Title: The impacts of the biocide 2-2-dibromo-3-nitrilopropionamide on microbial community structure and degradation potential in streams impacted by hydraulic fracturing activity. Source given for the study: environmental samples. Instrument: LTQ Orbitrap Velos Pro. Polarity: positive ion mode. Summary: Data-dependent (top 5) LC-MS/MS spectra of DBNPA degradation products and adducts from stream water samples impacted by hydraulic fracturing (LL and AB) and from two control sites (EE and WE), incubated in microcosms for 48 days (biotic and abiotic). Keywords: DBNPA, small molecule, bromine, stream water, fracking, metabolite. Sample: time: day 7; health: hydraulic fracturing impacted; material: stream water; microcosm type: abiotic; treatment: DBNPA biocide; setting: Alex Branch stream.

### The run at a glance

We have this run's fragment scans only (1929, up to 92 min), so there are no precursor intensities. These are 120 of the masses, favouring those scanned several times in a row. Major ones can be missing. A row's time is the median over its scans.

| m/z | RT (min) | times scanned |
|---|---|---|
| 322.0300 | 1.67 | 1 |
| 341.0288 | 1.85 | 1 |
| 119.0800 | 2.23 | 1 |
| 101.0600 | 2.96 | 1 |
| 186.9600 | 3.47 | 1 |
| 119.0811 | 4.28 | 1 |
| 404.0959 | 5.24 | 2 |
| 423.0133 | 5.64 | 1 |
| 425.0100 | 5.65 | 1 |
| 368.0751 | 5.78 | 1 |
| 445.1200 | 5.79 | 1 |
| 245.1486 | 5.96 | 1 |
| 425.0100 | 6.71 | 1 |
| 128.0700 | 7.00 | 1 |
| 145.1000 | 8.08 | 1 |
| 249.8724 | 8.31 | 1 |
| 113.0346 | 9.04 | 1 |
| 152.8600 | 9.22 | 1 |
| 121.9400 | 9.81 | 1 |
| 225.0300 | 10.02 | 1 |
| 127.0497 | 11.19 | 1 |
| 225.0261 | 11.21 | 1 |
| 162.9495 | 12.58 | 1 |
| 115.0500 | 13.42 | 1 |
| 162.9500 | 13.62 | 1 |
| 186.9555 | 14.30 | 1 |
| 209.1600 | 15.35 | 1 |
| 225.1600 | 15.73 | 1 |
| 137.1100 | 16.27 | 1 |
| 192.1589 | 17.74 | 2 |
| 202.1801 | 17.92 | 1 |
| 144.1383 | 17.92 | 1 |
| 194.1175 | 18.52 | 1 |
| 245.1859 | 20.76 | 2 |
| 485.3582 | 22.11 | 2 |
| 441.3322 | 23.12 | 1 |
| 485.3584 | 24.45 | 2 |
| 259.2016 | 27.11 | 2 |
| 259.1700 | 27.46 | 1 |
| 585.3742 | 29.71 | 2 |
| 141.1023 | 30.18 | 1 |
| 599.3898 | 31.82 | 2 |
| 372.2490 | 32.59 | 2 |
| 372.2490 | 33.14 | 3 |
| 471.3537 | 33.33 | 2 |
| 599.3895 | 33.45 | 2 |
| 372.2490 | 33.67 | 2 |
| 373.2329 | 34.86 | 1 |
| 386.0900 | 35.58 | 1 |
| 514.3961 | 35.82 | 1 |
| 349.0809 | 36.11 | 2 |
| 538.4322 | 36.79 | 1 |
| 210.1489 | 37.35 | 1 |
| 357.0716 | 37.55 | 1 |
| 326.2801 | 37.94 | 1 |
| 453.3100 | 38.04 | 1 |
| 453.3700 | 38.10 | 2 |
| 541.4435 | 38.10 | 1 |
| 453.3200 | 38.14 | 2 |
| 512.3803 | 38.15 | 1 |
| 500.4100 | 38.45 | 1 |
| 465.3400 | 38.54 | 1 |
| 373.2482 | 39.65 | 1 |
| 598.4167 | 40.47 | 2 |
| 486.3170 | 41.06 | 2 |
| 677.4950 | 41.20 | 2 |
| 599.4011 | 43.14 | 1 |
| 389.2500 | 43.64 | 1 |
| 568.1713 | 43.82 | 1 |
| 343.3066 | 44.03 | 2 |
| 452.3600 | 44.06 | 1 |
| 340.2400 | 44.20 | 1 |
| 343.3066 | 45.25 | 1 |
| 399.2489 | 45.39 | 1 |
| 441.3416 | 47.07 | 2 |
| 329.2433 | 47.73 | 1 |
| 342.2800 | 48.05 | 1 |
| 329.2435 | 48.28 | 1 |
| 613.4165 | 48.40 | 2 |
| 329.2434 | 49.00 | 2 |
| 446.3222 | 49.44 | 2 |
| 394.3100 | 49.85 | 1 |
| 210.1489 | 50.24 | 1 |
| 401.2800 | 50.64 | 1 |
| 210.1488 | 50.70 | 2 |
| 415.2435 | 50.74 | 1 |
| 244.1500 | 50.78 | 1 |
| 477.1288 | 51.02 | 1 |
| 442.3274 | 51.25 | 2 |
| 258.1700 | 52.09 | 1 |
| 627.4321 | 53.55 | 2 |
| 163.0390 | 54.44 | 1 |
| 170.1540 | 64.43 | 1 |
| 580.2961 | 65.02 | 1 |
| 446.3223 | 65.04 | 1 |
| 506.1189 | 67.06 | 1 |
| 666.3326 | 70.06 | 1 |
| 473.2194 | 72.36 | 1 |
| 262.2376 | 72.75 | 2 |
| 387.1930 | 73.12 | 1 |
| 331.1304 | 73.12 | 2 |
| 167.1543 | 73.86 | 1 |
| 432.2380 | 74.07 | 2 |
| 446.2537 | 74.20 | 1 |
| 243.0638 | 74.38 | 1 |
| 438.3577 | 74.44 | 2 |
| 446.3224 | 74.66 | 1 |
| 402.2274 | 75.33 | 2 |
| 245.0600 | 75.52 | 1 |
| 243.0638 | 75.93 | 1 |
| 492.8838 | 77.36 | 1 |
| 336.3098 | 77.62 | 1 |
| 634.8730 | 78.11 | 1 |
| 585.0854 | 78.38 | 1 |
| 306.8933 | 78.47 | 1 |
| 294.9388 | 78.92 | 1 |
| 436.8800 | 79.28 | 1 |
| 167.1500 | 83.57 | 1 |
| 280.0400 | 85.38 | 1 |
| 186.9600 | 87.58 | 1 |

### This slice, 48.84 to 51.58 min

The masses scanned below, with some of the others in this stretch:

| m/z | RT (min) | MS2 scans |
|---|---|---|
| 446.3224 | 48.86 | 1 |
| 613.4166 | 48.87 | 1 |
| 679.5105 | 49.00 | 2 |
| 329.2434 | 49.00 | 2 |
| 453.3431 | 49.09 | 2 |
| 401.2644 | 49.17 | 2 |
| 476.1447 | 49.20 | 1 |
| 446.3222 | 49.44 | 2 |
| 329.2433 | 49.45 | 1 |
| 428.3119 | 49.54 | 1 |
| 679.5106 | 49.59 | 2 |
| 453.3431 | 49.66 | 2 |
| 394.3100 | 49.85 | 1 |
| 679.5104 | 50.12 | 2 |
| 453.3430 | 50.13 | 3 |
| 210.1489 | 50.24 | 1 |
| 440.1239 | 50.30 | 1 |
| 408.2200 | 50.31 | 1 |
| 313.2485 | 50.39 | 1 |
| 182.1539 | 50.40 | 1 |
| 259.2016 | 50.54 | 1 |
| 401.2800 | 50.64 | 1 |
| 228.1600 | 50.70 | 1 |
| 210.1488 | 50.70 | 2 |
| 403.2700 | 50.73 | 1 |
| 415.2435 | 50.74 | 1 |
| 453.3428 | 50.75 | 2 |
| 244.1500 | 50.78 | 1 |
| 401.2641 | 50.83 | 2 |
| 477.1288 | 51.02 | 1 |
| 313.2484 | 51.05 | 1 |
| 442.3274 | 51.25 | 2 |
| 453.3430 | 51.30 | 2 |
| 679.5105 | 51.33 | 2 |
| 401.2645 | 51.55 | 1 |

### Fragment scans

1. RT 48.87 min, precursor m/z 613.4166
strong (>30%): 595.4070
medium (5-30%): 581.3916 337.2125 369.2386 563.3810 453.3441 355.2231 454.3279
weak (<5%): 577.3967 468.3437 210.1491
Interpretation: Ion C31H57N4O8+, likely [M+H]+ of C31H56N4O8; structure open. (p = 0.96).
Structure candidates for C31H56N4O8 [M+H]+, most likely first: COC(=O)CCCCC(=O)NCCCCCCNC(=O)CCCCC(=O)NCCCCCCNC(=O)CCCCC(=O)O (in silico), p=0.16 | something else, p=0.84
Fragment ions: 210.1491 C12H20NO2+ | 337.2125 C18H29N2O4+ | 355.2231 C18H31N2O5+ | 369.2386 C19H33N2O5+ | 454.3279 C24H44N3O5+ (C7H13NO3 lost) | 468.3437 C25H46N3O5+ (C6H11NO3 lost) | 563.3810 C30H51N4O6+ | 577.3967 C31H53N4O6+ (2 H2O lost) | 581.3916 C30H53N4O7+ (CH4O lost) | 595.4070 C31H55N4O7+ (H2O lost)

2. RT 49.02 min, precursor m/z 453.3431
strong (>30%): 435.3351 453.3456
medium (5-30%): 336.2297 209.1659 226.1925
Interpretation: [M+H]+ of C24H44N4O4; best candidate, uncertain: O=C1CCCCC(=O)NCCCCCCNC(=O)CCCCC(=O)NCCCCCCN1. (p = 0.64).
Structure candidates for C24H44N4O4 [M+H]+, most likely first: O=C1CCCCC(=O)NCCCCCCNC(=O)CCCCC(=O)NCCCCCCN1, p=0.64 | O=C1CCCCCNC(=O)CCCCCNC(=O)CCCCCNC(=O)CCCCCN1, p=0.08 | something else, p=0.28
Fragment ions: 209.1659 C12H21N2O+ | 435.3351 C24H43N4O3+ (H2O lost) | 453.3456 C24H45N4O4+ precursor

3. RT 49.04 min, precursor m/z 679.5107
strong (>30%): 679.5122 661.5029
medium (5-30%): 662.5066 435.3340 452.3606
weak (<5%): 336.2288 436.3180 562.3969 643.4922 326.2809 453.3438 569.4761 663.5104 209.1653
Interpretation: [M+H]+ of C36H66N6O6; best candidate, uncertain: O=C1CCCCC(=O)NCCCCCCNC(=O)CCCCC(=O)NCCCCCCNC(=O)CCCCC(=O)NCCCCCCN1. (p = 0.63).
Structure candidates for C36H66N6O6 [M+H]+, most likely first: O=C1CCCCC(=O)NCCCCCCNC(=O)CCCCC(=O)NCCCCCCNC(=O)CCCCC(=O)NCCCCCCN1, p=0.63 | something else, p=0.37
Fragment ions: 209.1653 C12H21N2O+ | 326.2809 C18H36N3O2+ | 336.2288 C18H30N3O3+ | 435.3340 C24H43N4O3+ | 436.3180 C24H42N3O4+ | 452.3606 C24H46N5O3+ | 453.3438 C24H45N4O4+ | 562.3969 C30H52N5O5+ (C6H15NO lost) | 643.4922 C36H63N6O4+ (2 H2O lost) | 661.5029 C36H65N6O5+ (H2O lost) | 679.5122 C36H67N6O6+ precursor

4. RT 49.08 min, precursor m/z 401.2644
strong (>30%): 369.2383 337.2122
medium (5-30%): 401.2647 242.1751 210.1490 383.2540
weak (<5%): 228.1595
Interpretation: Ion C20H37N2O6+, likely [M+H]+ of C20H36N2O6; structure open. (p = 0.99).
Structure candidates for C20H36N2O6 [M+H]+, most likely first: COC(=O)CCCCC(=O)NCCCCCCNC(=O)CCCCC(=O)OC, p=0.44 | something else, p=0.56
Fragment ions: 210.1490 C12H20NO2+ (C8H17NO4 lost) | 228.1595 C12H22NO3+ (C8H15NO3 lost) | 242.1751 C13H24NO3+ (C7H13NO3 lost) | 337.2122 C18H29N2O4+ | 369.2383 C19H33N2O5+ (CH4O lost) | 383.2540 C20H35N2O5+ (H2O lost) | 401.2647 C20H37N2O6+ precursor

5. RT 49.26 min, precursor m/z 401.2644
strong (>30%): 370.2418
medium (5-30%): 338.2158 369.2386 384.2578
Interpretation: Ion formula probably C20H37N2O6+. Some main peaks are unassigned, so the spectrum may be mixed.

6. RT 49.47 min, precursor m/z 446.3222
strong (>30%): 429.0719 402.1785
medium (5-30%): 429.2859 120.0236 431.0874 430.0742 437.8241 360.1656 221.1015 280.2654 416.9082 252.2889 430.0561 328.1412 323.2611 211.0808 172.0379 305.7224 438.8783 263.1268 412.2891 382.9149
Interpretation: Ion formula probably C22H44N3O6+. Another ion of the same compound would help confirm this. Some main peaks are unassigned, so the spectrum may be mixed.

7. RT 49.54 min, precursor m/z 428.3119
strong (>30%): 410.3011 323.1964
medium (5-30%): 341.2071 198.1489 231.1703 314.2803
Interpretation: Ion C22H42N3O5+, likely [M+H]+ of C22H41N3O5; structure open. (p = 0.91).
Fragment ions: 198.1489 C11H20NO2+ | 231.1703 C11H23N2O3+ (C11H19NO2 lost) | 314.2803 C17H36N3O2+ (C5H6O3 lost) | 341.2071 C17H29N2O5+ (C5H13N lost) | 410.3011 C22H40N3O4+ (H2O lost)

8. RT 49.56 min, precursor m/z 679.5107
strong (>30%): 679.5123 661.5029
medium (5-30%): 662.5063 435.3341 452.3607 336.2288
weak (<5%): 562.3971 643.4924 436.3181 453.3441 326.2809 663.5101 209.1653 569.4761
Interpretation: Ion C36H67N6O6+, likely [M+H]+ of C36H66N6O6; structure open. (p = 0.75).
Structure candidates for C36H66N6O6 [M+H]+, most likely first: O=C1CCCCC(=O)NCCCCCCNC(=O)CCCCC(=O)NCCCCCCNC(=O)CCCCC(=O)NCCCCCCN1, p=0.17 | something else, p=0.83
Fragment ions: 209.1653 C12H21N2O+ | 326.2809 C18H36N3O2+ | 336.2288 C18H30N3O3+ | 435.3341 C24H43N4O3+ | 436.3181 C24H42N3O4+ | 452.3607 C24H46N5O3+ | 453.3441 C24H45N4O4+ | 562.3971 C30H52N5O5+ (C6H15NO lost) | 643.4924 C36H63N6O4+ (2 H2O lost) | 661.5029 C36H65N6O5+ (H2O lost) | 679.5123 C36H67N6O6+ precursor

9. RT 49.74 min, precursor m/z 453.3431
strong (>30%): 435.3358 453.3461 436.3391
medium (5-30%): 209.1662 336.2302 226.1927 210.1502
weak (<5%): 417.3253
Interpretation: [M+H]+ of C24H44N4O4; best candidate, uncertain: O=C1CCCCC(=O)NCCCCCCNC(=O)CCCCC(=O)NCCCCCCN1. (p = 0.65).
Structure candidates for C24H44N4O4 [M+H]+, most likely first: O=C1CCCCC(=O)NCCCCCCNC(=O)CCCCC(=O)NCCCCCCN1, p=0.65 | O=C1CCCCCNC(=O)CCCCCNC(=O)CCCCCNC(=O)CCCCCN1, p=0.08 | something else, p=0.27
Fragment ions: 209.1662 C12H21N2O+ | 210.1502 C12H20NO2+ | 417.3253 C24H41N4O2+ (2 H2O lost) | 435.3358 C24H43N4O3+ (H2O lost) | 453.3461 C24H45N4O4+ precursor

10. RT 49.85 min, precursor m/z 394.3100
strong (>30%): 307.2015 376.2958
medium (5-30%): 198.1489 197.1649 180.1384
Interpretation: Ranked ion formulas (unconfirmed): C20H45NO4P+, score 0.65. The first would be C20H44NO4P as [M+H]+. Under C20H45NO4P+: fragments: 376.2958 C20H43NO3P+, 307.2015 C15H32O4P+, 180.1384 C11H18NO+. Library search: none.

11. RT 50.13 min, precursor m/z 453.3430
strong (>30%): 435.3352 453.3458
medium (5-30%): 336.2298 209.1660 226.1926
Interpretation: [M+H]+ of C24H44N4O4; best candidate, uncertain: O=C1CCCCC(=O)NCCCCCCNC(=O)CCCCC(=O)NCCCCCCN1. (p = 0.64).
Structure candidates for C24H44N4O4 [M+H]+, most likely first: O=C1CCCCC(=O)NCCCCCCNC(=O)CCCCC(=O)NCCCCCCN1, p=0.64 | O=C1CCCCCNC(=O)CCCCCNC(=O)CCCCCNC(=O)CCCCCN1, p=0.08 | something else, p=0.28
Fragment ions: 209.1660 C12H21N2O+ | 435.3352 C24H43N4O3+ (H2O lost) | 453.3458 C24H45N4O4+ precursor

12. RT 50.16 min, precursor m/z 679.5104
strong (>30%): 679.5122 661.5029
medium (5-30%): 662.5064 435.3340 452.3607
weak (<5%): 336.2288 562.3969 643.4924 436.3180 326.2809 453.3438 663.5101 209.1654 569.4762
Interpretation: [M+H]+ of C36H66N6O6; best candidate, uncertain: O=C1CCCCC(=O)NCCCCCCNC(=O)CCCCC(=O)NCCCCCCNC(=O)CCCCC(=O)NCCCCCCN1. (p = 0.62).
Structure candidates for C36H66N6O6 [M+H]+, most likely first: O=C1CCCCC(=O)NCCCCCCNC(=O)CCCCC(=O)NCCCCCCNC(=O)CCCCC(=O)NCCCCCCN1, p=0.62 | something else, p=0.38
Fragment ions: 209.1654 C12H21N2O+ | 326.2809 C18H36N3O2+ | 336.2288 C18H30N3O3+ | 435.3340 C24H43N4O3+ | 436.3180 C24H42N3O4+ | 452.3607 C24H46N5O3+ | 453.3438 C24H45N4O4+ | 562.3969 C30H52N5O5+ (C6H15NO lost) | 643.4924 C36H63N6O4+ (2 H2O lost) | 661.5029 C36H65N6O5+ (H2O lost) | 679.5122 C36H67N6O6+ precursor

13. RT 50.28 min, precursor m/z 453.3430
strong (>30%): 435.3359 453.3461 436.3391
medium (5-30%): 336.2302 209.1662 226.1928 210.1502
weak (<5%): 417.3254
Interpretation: [M+H]+ of C24H44N4O4; best candidate, uncertain: O=C1CCCCC(=O)NCCCCCCNC(=O)CCCCC(=O)NCCCCCCN1. (p = 0.65).
Structure candidates for C24H44N4O4 [M+H]+, most likely first: O=C1CCCCC(=O)NCCCCCCNC(=O)CCCCC(=O)NCCCCCCN1, p=0.65 | O=C1CCCCCNC(=O)CCCCCNC(=O)CCCCCNC(=O)CCCCCN1, p=0.08 | something else, p=0.27
Fragment ions: 209.1662 C12H21N2O+ | 210.1502 C12H20NO2+ | 435.3359 C24H43N4O3+ (H2O lost) | 453.3461 C24H45N4O4+ precursor

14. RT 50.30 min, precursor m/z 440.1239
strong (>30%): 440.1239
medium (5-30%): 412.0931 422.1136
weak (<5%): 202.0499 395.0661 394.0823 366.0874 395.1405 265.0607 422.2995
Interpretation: Ion C25H18N3O5+, likely [M+H]+ of C25H17N3O5; structure open. (p = 0.91).
Fragment ions: 202.0499 C11H8NO3+ | 265.0607 C15H9N2O3+ (C10H9NO2 lost) | 366.0874 C22H12N3O3+ (C3H6O2 lost) | 394.0823 C23H12N3O4+ (C2H6O lost) | 412.0931 C23H14N3O5+ (C2H4 lost) | 422.1136 C25H16N3O4+ (H2O lost) | 440.1239 C25H18N3O5+ precursor

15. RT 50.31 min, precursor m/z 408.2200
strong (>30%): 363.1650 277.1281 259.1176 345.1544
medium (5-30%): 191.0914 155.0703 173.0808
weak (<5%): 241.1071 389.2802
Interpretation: Ion C18H34NO9+, likely [M+NH4]+ of C18H30O9; structure open. (p = 0.77).
Structure candidates for C18H30O9 [M+NH4]+, most likely first: CCOC(=O)CC(C)OC(=O)CC(C)OC(=O)CC(C)OC(=O)CC(C)O (in silico), p=0.18 | something else, p=0.82
Fragment ions: 155.0703 C8H11O3+ | 173.0808 C8H13O4+ | 191.0914 C8H15O5+ | 259.1176 C12H19O6+ (C6H15NO3 lost) | 277.1281 C12H21O7+ (C6H13NO2 lost) | 345.1544 C16H25O8+ | 363.1650 C16H27O9+ (C2H7N lost)

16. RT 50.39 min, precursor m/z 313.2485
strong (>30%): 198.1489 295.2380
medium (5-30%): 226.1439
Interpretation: Ion C17H33N2O3+, likely [M+H]+ of C17H32N2O3; structure open. (p = 0.96).
Fragment ions: 198.1489 C11H20NO2+ (C6H13NO lost) | 226.1439 C12H20NO3+ (C5H13N lost) | 295.2380 C17H31N2O2+ (H2O lost)

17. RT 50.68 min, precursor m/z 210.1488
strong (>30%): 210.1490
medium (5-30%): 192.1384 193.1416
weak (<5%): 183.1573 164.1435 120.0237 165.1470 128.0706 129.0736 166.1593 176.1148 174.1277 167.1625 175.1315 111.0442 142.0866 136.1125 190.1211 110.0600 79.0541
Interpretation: Ion C12H20NO2+, likely [M+H]+ of C12H19NO2; structure open.

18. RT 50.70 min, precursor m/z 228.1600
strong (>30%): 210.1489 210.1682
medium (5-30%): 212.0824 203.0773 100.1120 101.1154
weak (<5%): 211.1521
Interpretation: Ion formula probably C12H22NO3+. Some main peaks are unassigned, so the spectrum may be mixed.

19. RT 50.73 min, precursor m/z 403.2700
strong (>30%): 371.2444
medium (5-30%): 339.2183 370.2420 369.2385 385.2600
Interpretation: Ion formula probably C20H37N2O6+. The selected precursor is its M+2 isotope peak.

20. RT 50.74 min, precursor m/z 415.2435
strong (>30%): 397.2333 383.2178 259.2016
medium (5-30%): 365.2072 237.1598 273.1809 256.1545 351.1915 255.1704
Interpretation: Ion C20H35N2O7+, likely [M+H]+ of C20H34N2O7; structure open. (p = 0.94).
Fragment ions: 237.1598 C13H21N2O2+ (C7H14O5 lost) | 255.1704 C13H23N2O3+ (C7H12O4 lost) | 256.1545 C13H22NO4+ (C7H13NO3 lost) | 259.2016 C13H27N2O3+ (C7H8O4 lost) | 273.1809 C13H25N2O4+ (C7H10O3 lost) | 351.1915 C18H27N2O5+ | 365.2072 C19H29N2O5+ | 383.2178 C19H31N2O6+ (CH4O lost) | 397.2333 C20H33N2O6+ (H2O lost)

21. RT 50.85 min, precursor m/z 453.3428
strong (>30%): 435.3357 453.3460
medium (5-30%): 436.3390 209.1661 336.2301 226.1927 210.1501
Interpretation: [M+H]+ of C24H44N4O4; best candidate, uncertain: O=C1CCCCC(=O)NCCCCCCNC(=O)CCCCC(=O)NCCCCCCN1. (p = 0.65).
Structure candidates for C24H44N4O4 [M+H]+, most likely first: O=C1CCCCC(=O)NCCCCCCNC(=O)CCCCC(=O)NCCCCCCN1, p=0.65 | O=C1CCCCCNC(=O)CCCCCNC(=O)CCCCCNC(=O)CCCCCN1, p=0.08 | something else, p=0.27
Fragment ions: 209.1661 C12H21N2O+ | 210.1501 C12H20NO2+ | 435.3357 C24H43N4O3+ (H2O lost) | 453.3460 C24H45N4O4+ precursor

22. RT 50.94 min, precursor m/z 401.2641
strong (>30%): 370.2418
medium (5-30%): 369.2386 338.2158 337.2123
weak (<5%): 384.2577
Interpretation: Ion formula probably C20H37N2O6+. Some main peaks are unassigned, so the spectrum may be mixed.

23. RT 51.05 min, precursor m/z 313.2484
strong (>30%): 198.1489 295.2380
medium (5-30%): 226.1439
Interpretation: Ion C17H33N2O3+, likely [M+H]+ of C17H32N2O3; structure open. (p = 0.96).
Fragment ions: 198.1489 C11H20NO2+ (C6H13NO lost) | 226.1439 C12H20NO3+ (C5H13N lost) | 295.2380 C17H31N2O2+ (H2O lost)

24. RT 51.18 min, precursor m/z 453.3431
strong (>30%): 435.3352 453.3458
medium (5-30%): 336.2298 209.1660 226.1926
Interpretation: [M+H]+ of C24H44N4O4; best candidate, uncertain: O=C1CCCCC(=O)NCCCCCCNC(=O)CCCCC(=O)NCCCCCCN1. (p = 0.64). Class: Lactams.
Structure candidates for C24H44N4O4 [M+H]+, most likely first: O=C1CCCCC(=O)NCCCCCCNC(=O)CCCCC(=O)NCCCCCCN1, p=0.64 | O=C1CCCCCNC(=O)CCCCCNC(=O)CCCCCNC(=O)CCCCCN1, p=0.08 | something else, p=0.28
Fragment ions: 209.1660 C12H21N2O+ | 435.3352 C24H43N4O3+ (H2O lost) | 453.3458 C24H45N4O4+ precursor

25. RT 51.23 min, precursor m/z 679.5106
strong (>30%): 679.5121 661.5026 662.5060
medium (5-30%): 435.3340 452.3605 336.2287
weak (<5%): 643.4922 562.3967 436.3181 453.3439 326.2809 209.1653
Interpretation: [M+H]+ of C36H66N6O6; best candidate, uncertain: O=C1CCCCC(=O)NCCCCCCNC(=O)CCCCC(=O)NCCCCCCNC(=O)CCCCC(=O)NCCCCCCN1. (p = 0.62).
Structure candidates for C36H66N6O6 [M+H]+, most likely first: O=C1CCCCC(=O)NCCCCCCNC(=O)CCCCC(=O)NCCCCCCNC(=O)CCCCC(=O)NCCCCCCN1, p=0.62 | something else, p=0.38
Fragment ions: 209.1653 C12H21N2O+ | 326.2809 C18H36N3O2+ | 336.2287 C18H30N3O3+ | 435.3340 C24H43N4O3+ | 436.3181 C24H42N3O4+ | 452.3605 C24H46N5O3+ | 453.3439 C24H45N4O4+ | 562.3967 C30H52N5O5+ (C6H15NO lost) | 643.4922 C36H63N6O4+ (2 H2O lost) | 661.5026 C36H65N6O5+ (H2O lost) | 679.5121 C36H67N6O6+ precursor

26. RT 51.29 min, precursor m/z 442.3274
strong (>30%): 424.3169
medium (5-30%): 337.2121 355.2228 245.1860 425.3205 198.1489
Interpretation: Ion C23H44N3O5+, likely [M+H]+ of C23H43N3O5; structure open. (p = 0.95).
Fragment ions: 198.1489 C11H20NO2+ | 245.1860 C12H25N2O3+ (C11H19NO2 lost) | 355.2228 C18H31N2O5+ (C5H13N lost) | 424.3169 C23H42N3O4+ (H2O lost)

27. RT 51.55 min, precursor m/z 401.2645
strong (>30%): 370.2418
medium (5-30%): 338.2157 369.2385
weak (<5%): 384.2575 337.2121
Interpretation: Ion formula probably C20H37N2O6+. Some main peaks are unassigned, so the spectrum may be mixed.

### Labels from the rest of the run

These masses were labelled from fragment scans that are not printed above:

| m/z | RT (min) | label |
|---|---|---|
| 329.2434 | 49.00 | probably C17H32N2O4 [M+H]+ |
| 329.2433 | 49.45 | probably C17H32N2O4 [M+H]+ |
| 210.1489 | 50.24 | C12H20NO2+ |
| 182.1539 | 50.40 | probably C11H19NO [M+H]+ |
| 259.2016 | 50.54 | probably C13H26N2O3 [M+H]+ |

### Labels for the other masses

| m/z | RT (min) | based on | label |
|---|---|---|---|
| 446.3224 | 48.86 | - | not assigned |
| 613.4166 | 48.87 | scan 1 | probably C31H56N4O8 [M+H]+ |
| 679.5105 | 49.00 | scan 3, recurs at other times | tentatively O=C1CCCCC(=O)NCCCCCCNC(=O)CCCCC(=O)NCCCCCCNC(=O)CCCCC(=O)NCCCCCCN1, C36H66N6O6 [M+H]+, usually a lab contaminant (perhaps background, or a peak's tail) |
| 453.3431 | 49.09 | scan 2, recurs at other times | tentatively O=C1CCCCC(=O)NCCCCCCNC(=O)CCCCC(=O)NCCCCCCN1, C24H44N4O4 [M+H]+, usually a lab contaminant (perhaps background, or a peak's tail) |
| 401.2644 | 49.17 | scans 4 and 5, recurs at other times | probably C20H36N2O6 [M+H]+ (perhaps background, or a peak's tail) |
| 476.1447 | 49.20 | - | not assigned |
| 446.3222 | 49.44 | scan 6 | tentatively C22H44N3O6+ (the spectrum may be mixed) |
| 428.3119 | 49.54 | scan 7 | probably C22H41N3O5 [M+H]+ |
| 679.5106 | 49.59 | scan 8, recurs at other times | probably C36H66N6O6 [M+H]+ (perhaps background, or a peak's tail) |
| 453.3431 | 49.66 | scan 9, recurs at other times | tentatively O=C1CCCCC(=O)NCCCCCCNC(=O)CCCCC(=O)NCCCCCCN1, C24H44N4O4 [M+H]+, usually a lab contaminant (perhaps background, or a peak's tail) |
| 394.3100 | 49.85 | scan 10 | not assigned |
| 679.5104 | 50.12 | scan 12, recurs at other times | tentatively O=C1CCCCC(=O)NCCCCCCNC(=O)CCCCC(=O)NCCCCCCNC(=O)CCCCC(=O)NCCCCCCN1, C36H66N6O6 [M+H]+, usually a lab contaminant (perhaps background, or a peak's tail) |
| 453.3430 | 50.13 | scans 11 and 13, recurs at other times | tentatively O=C1CCCCC(=O)NCCCCCCNC(=O)CCCCC(=O)NCCCCCCN1, C24H44N4O4 [M+H]+, usually a lab contaminant (perhaps background, or a peak's tail) |
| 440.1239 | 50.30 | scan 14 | probably C25H17N3O5 [M+H]+ |
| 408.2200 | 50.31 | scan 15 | probably C18H30O9 [M+NH4]+ |
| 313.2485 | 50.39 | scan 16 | probably C17H32N2O3 [M+H]+ |
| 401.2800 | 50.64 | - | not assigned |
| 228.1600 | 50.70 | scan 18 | tentatively C12H22NO3+ (the spectrum may be mixed) |
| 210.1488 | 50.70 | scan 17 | probably C12H19NO2 [M+H]+ |
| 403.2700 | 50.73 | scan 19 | perhaps an isotope peak of C20H37N2O6+ |
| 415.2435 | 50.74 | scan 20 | probably C20H34N2O7 [M+H]+ |
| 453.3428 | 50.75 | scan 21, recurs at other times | tentatively O=C1CCCCC(=O)NCCCCCCNC(=O)CCCCC(=O)NCCCCCCN1, C24H44N4O4 [M+H]+, usually a lab contaminant (perhaps background, or a peak's tail) |
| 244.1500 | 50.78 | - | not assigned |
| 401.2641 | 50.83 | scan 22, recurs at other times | tentatively C20H37N2O6+ (the spectrum may be mixed) (perhaps background, or a peak's tail) |
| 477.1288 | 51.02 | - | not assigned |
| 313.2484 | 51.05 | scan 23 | probably C17H32N2O3 [M+H]+ |
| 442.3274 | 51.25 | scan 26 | probably C23H43N3O5 [M+H]+ |
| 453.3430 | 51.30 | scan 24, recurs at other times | tentatively O=C1CCCCC(=O)NCCCCCCNC(=O)CCCCC(=O)NCCCCCCN1, C24H44N4O4 [M+H]+, usually a lab contaminant (perhaps background, or a peak's tail) |
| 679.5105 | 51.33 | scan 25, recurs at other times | tentatively O=C1CCCCC(=O)NCCCCCCNC(=O)CCCCC(=O)NCCCCCCNC(=O)CCCCC(=O)NCCCCCCN1, C36H66N6O6 [M+H]+, usually a lab contaminant (perhaps background, or a peak's tail) |
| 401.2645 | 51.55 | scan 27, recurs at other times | tentatively C20H37N2O6+ (the spectrum may be mixed) (perhaps background, or a peak's tail) |